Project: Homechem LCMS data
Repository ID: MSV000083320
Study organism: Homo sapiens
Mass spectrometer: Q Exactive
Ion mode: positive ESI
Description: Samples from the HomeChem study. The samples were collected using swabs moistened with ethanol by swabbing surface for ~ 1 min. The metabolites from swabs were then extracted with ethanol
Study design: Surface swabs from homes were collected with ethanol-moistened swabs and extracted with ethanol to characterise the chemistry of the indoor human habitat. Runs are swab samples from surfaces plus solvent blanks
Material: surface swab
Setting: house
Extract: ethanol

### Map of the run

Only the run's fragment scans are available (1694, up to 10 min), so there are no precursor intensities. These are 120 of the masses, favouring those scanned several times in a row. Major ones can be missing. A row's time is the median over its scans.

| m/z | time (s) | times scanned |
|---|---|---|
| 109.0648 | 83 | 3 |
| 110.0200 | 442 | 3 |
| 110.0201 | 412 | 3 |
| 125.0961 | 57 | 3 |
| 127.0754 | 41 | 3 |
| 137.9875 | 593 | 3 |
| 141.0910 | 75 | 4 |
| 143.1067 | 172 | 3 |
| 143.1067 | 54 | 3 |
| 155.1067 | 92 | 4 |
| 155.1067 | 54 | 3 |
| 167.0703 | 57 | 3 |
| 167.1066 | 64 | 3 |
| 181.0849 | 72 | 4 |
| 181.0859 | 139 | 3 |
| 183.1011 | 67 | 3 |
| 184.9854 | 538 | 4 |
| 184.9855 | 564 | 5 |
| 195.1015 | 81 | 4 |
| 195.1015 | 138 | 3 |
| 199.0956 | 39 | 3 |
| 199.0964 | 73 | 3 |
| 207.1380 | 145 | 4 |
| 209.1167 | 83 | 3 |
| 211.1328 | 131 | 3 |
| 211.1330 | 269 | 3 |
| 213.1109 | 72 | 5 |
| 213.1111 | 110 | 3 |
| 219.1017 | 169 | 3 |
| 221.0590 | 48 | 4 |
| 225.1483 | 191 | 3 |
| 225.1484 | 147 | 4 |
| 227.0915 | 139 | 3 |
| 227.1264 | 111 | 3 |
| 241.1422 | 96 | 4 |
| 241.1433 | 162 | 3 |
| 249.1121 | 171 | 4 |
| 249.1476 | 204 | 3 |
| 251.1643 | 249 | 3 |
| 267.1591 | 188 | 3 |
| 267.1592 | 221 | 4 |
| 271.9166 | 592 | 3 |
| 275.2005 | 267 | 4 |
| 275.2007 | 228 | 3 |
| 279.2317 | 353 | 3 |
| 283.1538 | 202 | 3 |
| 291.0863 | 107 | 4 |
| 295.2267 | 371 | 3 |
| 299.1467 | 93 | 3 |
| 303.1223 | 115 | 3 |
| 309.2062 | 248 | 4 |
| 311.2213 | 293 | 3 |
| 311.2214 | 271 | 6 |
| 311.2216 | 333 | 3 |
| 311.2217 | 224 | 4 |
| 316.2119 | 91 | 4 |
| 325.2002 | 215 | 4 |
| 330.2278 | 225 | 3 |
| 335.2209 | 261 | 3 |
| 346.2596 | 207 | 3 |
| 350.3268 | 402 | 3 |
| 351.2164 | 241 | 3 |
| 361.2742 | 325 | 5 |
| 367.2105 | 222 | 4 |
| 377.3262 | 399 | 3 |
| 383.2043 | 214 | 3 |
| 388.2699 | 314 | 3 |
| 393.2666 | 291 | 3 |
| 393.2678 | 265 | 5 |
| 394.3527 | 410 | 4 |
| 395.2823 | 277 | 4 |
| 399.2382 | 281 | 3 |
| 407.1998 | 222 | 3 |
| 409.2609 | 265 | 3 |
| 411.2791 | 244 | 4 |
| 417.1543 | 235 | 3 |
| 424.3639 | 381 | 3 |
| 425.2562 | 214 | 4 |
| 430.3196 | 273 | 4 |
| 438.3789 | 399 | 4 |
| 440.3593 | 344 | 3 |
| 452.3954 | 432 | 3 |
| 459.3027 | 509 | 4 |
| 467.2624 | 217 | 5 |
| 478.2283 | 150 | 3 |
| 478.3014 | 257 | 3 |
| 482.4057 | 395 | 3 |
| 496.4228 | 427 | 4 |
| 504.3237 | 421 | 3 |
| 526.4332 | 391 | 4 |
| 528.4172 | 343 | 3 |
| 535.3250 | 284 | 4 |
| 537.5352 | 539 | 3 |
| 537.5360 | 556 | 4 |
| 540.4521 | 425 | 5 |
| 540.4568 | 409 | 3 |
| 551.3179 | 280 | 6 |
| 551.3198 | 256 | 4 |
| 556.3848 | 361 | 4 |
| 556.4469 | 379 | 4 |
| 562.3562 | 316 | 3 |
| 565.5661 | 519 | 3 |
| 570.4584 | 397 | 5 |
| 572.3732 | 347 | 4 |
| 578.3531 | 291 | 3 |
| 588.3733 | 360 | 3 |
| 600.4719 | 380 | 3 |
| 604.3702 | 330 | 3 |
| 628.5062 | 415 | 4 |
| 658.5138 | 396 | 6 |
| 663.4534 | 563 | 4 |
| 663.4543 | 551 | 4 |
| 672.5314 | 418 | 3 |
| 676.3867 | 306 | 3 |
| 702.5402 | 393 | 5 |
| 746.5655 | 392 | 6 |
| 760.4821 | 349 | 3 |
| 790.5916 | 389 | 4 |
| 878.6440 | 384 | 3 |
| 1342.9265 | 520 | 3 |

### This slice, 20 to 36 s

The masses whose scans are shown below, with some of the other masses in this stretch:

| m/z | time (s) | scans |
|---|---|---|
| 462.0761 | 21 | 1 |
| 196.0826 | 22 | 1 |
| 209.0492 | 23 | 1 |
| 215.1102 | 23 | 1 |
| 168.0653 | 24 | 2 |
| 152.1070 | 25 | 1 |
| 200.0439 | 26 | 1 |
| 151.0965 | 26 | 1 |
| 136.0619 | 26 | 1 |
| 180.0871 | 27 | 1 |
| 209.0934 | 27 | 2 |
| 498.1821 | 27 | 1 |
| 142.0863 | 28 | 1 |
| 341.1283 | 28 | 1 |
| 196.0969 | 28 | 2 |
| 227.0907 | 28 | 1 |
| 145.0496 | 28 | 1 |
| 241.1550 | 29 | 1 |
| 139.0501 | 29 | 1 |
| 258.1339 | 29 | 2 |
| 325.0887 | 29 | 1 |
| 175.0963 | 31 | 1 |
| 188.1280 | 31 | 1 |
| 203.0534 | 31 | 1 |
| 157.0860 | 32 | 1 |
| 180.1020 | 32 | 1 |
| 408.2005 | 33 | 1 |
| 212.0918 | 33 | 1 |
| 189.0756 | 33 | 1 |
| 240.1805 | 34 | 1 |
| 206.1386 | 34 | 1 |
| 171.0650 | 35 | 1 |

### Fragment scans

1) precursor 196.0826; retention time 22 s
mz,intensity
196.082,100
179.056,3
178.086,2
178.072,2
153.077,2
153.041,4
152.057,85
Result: Ion C7H10N5O2+, likely [M+H]+ of C7H9N5O2; structure open. Likely class: Imidazopyrimidines.
Candidates for C7H9N5O2 [M+H]+, with the chance of each:
- 2-amino-7-(2-hydroxyethyl)-1H-purin-6-one, Nc1nc2ncn(CCO)c2c(=O)[nH]1, p=6%
- 2-amino-9-(2-hydroxyethyl)-1H-purin-6-one, Nc1nc2c(ncn2CCO)c(=O)[nH]1, p=5%
- other, p=89%
Peak formulas, by exact mass:
- 196.082 C7H10N5O2+ precursor
- 153.041 C5H5N4O2+ (C2H5N lost)
- 152.057 C5H6N5O+ (C2H4O lost)

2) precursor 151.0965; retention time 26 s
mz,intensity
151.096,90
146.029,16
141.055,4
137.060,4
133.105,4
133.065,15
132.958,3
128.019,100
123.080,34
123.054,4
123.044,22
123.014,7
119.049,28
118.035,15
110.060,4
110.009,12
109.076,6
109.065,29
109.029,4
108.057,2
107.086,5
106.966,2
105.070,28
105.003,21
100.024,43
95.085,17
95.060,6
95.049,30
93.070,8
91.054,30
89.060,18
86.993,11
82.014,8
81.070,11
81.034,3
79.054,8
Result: Ion formula probably C6H15O4+. Some main peaks are unassigned, so the spectrum may be mixed.

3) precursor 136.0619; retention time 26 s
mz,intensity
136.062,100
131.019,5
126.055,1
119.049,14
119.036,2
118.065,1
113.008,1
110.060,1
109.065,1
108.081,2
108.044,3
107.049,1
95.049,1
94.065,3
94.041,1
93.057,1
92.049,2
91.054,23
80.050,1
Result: The ion is C5H6N5+.

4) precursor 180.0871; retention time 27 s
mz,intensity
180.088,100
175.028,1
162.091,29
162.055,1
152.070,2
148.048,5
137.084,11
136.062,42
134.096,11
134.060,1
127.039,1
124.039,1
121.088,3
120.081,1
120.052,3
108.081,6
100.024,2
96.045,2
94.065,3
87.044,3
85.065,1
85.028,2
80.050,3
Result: Ion formula probably C7H10N5O+.

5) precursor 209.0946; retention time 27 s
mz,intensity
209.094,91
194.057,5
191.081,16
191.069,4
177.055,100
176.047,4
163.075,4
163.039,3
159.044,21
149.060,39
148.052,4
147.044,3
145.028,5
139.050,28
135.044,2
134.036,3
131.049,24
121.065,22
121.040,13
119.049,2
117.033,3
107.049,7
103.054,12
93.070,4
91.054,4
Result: Low-mass fragments fit 121.065 C8H9O+, 107.049 C7H7O+, 103.054 C8H7+.

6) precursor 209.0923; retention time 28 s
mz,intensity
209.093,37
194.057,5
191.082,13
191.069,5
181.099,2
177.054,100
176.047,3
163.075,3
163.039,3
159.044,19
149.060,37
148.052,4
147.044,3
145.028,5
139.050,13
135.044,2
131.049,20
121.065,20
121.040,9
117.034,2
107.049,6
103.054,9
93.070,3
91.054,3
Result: The ion is C10H13N2O3+.

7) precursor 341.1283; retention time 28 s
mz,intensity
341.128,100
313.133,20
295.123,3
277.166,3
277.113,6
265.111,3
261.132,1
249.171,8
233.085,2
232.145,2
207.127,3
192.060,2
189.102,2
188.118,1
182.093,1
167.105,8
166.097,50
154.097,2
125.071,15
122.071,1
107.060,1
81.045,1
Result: Precursor loses CO to 313.133, CH2O2 + H2O to 277.113. Low-mass fragments fit 166.097 C8H12N3O+, 125.071 C6H9N2O+. Formula candidates: C14H21N4O4S+, score 0.36.

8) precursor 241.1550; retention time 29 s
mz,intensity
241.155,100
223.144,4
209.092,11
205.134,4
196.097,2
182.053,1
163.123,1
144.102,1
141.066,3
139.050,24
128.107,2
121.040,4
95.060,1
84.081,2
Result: Ion C12H21N2O3+, likely [M+H]+ of C12H20N2O3; structure open.
Peak formulas, by exact mass:
- 241.155 C12H21N2O3+ precursor
- 223.144 C12H19N2O2+ (H2O lost)
- 205.134 C12H17N2O+ (2 H2O lost)
- 196.097 C10H14NO3+ (C2H7N lost)
- 141.066 C6H9N2O2+ (C6H12O lost)
- 139.050 C6H7N2O2+ (C6H14O lost)
- 128.107 C7H14NO+ (C5H7NO2 lost)
- 121.040 C6H5N2O+
- 95.060 C5H7N2+ (C7H14O3 lost)
- 84.081 C5H10N+ (C7H11NO3 lost)

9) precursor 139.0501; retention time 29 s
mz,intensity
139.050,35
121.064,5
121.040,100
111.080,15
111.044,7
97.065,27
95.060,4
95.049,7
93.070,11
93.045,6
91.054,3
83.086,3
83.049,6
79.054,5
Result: [M+H]+ of C6H6N2O2; a weak lead is Urocanic acid, O=C(O)C=Cc1cnc[nH]1 or something close to it.
Candidates for C6H6N2O2 [M+H]+, with the chance of each:
- Urocanic acid, O=C(O)C=Cc1cnc[nH]1, p=32%
- other, p=68%
Peak formulas, by exact mass:
- 139.050 C6H7N2O2+ precursor
- 121.040 C6H5N2O+ (H2O lost)
- 93.045 C5H5N2+ (CH2O2 lost)
- 83.049 C5H7O+ (CN2O lost)

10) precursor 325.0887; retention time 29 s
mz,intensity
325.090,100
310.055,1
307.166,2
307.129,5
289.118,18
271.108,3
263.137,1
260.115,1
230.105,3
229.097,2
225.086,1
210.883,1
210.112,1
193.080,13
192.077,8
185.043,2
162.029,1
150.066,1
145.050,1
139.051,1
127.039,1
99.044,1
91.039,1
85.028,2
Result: Ion formula probably C13H18NaO8+.

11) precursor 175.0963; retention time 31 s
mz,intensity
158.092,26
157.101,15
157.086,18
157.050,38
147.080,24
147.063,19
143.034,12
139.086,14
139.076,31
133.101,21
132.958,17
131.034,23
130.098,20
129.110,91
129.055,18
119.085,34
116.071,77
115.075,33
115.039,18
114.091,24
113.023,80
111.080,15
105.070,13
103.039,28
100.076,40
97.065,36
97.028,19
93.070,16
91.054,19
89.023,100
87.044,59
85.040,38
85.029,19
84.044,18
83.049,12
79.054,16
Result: Precursor loses H2O to 157.086, 2 H2O to 139.076, C2H6O to 129.055, C2H4O2 to 115.075. Low-mass fragments fit 158.092 C6H12N3O2+, 157.086 C8H13O3+, 131.034 C5H7O4+, 130.098 C5H12N3O+, 129.055 C6H9O3+, 116.071 C5H10NO2+, 115.075 C6H11O2+, 115.039 C5H7O3+, 114.091 C6H12NO+, 111.080 C7H11O+, 103.039 C4H7O3+, 100.076 C5H10NO+, 97.065 C6H9O+, 89.023 C3H5O3+, 87.044 C4H7O2+, 85.029 C4H5O2+, 83.049 C5H7O+.

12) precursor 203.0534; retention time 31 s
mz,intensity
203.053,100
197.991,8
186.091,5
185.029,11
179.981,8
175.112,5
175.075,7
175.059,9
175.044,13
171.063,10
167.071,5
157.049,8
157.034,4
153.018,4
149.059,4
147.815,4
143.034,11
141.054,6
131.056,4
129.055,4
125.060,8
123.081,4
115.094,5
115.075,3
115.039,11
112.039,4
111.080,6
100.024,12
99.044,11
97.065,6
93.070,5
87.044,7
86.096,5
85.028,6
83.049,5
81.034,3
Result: Precursor loses CO to 175.059, CH2O2 to 157.049. Low-mass fragments fit 141.054 C7H9O3+, 129.055 C6H9O3+, 125.060 C7H9O2+, 115.075 C6H11O2+, 115.039 C5H7O3+, 112.039 C5H6NO2+, 99.044 C5H7O2+, 97.065 C6H9O+, 87.044 C4H7O2+, 85.028 C4H5O2+, 83.049 C5H7O+.

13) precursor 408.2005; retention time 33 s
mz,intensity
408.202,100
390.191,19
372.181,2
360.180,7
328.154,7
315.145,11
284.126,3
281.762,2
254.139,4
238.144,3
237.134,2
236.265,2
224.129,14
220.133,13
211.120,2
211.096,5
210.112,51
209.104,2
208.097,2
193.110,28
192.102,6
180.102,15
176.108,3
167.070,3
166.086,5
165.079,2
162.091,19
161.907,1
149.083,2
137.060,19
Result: Formula candidates: C21H30NO7+, score 0.87. Top candidate: [M+H]+ of C21H29NO7. If C21H30NO7+: assigned product ions: 390.191 C21H28NO6+, 372.181 C21H26NO5+, 360.180 C20H26NO5+, 328.154 C19H22NO4+, 315.145 C15H23O7+, 254.139 C13H20NO4+, 238.144 C13H20NO3+, 224.129 C12H18NO3+, 220.133 C13H18NO2+, 211.096 C11H15O4+, 210.112 C11H16NO3+, 208.097 C11H14NO3+, 192.102 C11H14NO2+, 180.102 C10H14NO2+, 176.108 C11H14NO+, 167.070 C9H11O3+, 166.086 C9H12NO2+, 162.091 C10H12NO+, 137.060 C8H9O2+.

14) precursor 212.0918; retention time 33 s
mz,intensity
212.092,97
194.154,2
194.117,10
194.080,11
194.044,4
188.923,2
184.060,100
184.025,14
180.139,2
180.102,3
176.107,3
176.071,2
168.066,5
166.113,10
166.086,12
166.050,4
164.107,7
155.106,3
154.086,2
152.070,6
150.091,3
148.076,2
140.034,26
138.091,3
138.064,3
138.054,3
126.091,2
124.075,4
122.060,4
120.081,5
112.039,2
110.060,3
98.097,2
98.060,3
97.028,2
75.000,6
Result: Ion formula probably C10H14NO4+.
Peak formulas, by exact mass:
- 212.092 C10H14NO4+ precursor
- 194.080 C10H12NO3+ (H2O lost)
- 184.060 C8H10NO4+ (C2H4 lost)
- 168.066 C8H10NO3+ (C2H4O lost)
- 166.086 C9H12NO2+ (CH2O2 lost)
- 152.070 C8H10NO2+ (C2H4O2 lost)
- 140.034 C6H6NO3+ (C4H8O lost)
- 120.081 C8H10N+ (C2H4O4 lost)

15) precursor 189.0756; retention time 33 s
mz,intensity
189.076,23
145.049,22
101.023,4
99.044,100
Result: Ion formula probably C8H13O5+.
Peak formulas, by exact mass:
- 189.076 C8H13O5+ precursor
- 145.049 C6H9O4+ (C2H4O lost)
- 101.023 C4H5O3+ (C4H8O2 lost)
- 99.044 C5H7O2+ (C3H6O3 lost)

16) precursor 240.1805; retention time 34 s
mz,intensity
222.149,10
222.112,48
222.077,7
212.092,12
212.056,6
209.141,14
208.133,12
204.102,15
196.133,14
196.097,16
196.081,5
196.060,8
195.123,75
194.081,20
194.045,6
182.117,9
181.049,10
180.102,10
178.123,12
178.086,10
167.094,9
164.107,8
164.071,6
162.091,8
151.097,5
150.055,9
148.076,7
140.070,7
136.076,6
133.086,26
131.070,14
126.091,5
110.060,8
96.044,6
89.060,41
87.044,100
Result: Ion formula probably C10H26NO5+.
Candidates for C10H22O5 [M+NH4]+, with the chance of each:
- 3,6,9,12-Tetraoxatetradecan-1-ol, CCOCCOCCOCCOCCO, p=27%
- other, p=73%
Peak formulas, by exact mass:
- 195.123 C8H19O5+ (C2H7N lost)
- 151.097 C6H15O4+ (C4H11NO lost)
- 131.070 C6H11O3+
- 89.060 C4H9O2+
- 87.044 C4H7O2+

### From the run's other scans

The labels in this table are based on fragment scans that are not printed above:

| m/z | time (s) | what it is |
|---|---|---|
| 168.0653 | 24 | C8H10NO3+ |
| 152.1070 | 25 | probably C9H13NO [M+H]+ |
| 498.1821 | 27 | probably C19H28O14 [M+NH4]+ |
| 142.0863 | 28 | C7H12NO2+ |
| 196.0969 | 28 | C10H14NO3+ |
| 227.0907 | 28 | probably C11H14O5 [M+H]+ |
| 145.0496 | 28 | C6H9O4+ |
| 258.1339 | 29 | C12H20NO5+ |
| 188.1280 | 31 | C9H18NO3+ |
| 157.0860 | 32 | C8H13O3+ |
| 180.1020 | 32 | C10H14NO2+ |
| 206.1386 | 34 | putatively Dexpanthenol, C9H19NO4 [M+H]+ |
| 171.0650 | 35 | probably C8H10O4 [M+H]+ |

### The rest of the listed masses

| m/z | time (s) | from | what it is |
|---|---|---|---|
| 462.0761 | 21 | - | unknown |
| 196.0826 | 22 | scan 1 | probably C7H9N5O2 [M+H]+ |
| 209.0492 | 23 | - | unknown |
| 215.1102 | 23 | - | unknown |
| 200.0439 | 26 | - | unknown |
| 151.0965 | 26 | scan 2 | tentatively C6H15O4+ (the spectrum may be mixed) |
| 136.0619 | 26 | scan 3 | probably C5H6N5+ |
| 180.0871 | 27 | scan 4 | tentatively C7H10N5O+ |
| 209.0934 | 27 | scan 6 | probably C10H13N2O3+ |
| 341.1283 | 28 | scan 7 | unknown |
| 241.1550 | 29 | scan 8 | probably C12H20N2O3 [M+H]+ |
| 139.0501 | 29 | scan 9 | tentatively Urocanic acid or an isomer, C6H6N2O2 [M+H]+ |
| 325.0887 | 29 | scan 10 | tentatively C13H18NaO8+ |
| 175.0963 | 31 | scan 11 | unknown |
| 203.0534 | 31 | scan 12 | unknown |
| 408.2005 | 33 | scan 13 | unknown |
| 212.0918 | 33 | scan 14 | tentatively C10H14NO4+ |
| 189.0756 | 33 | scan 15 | tentatively C8H13O5+ |
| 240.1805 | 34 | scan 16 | tentatively C10H26NO5+ |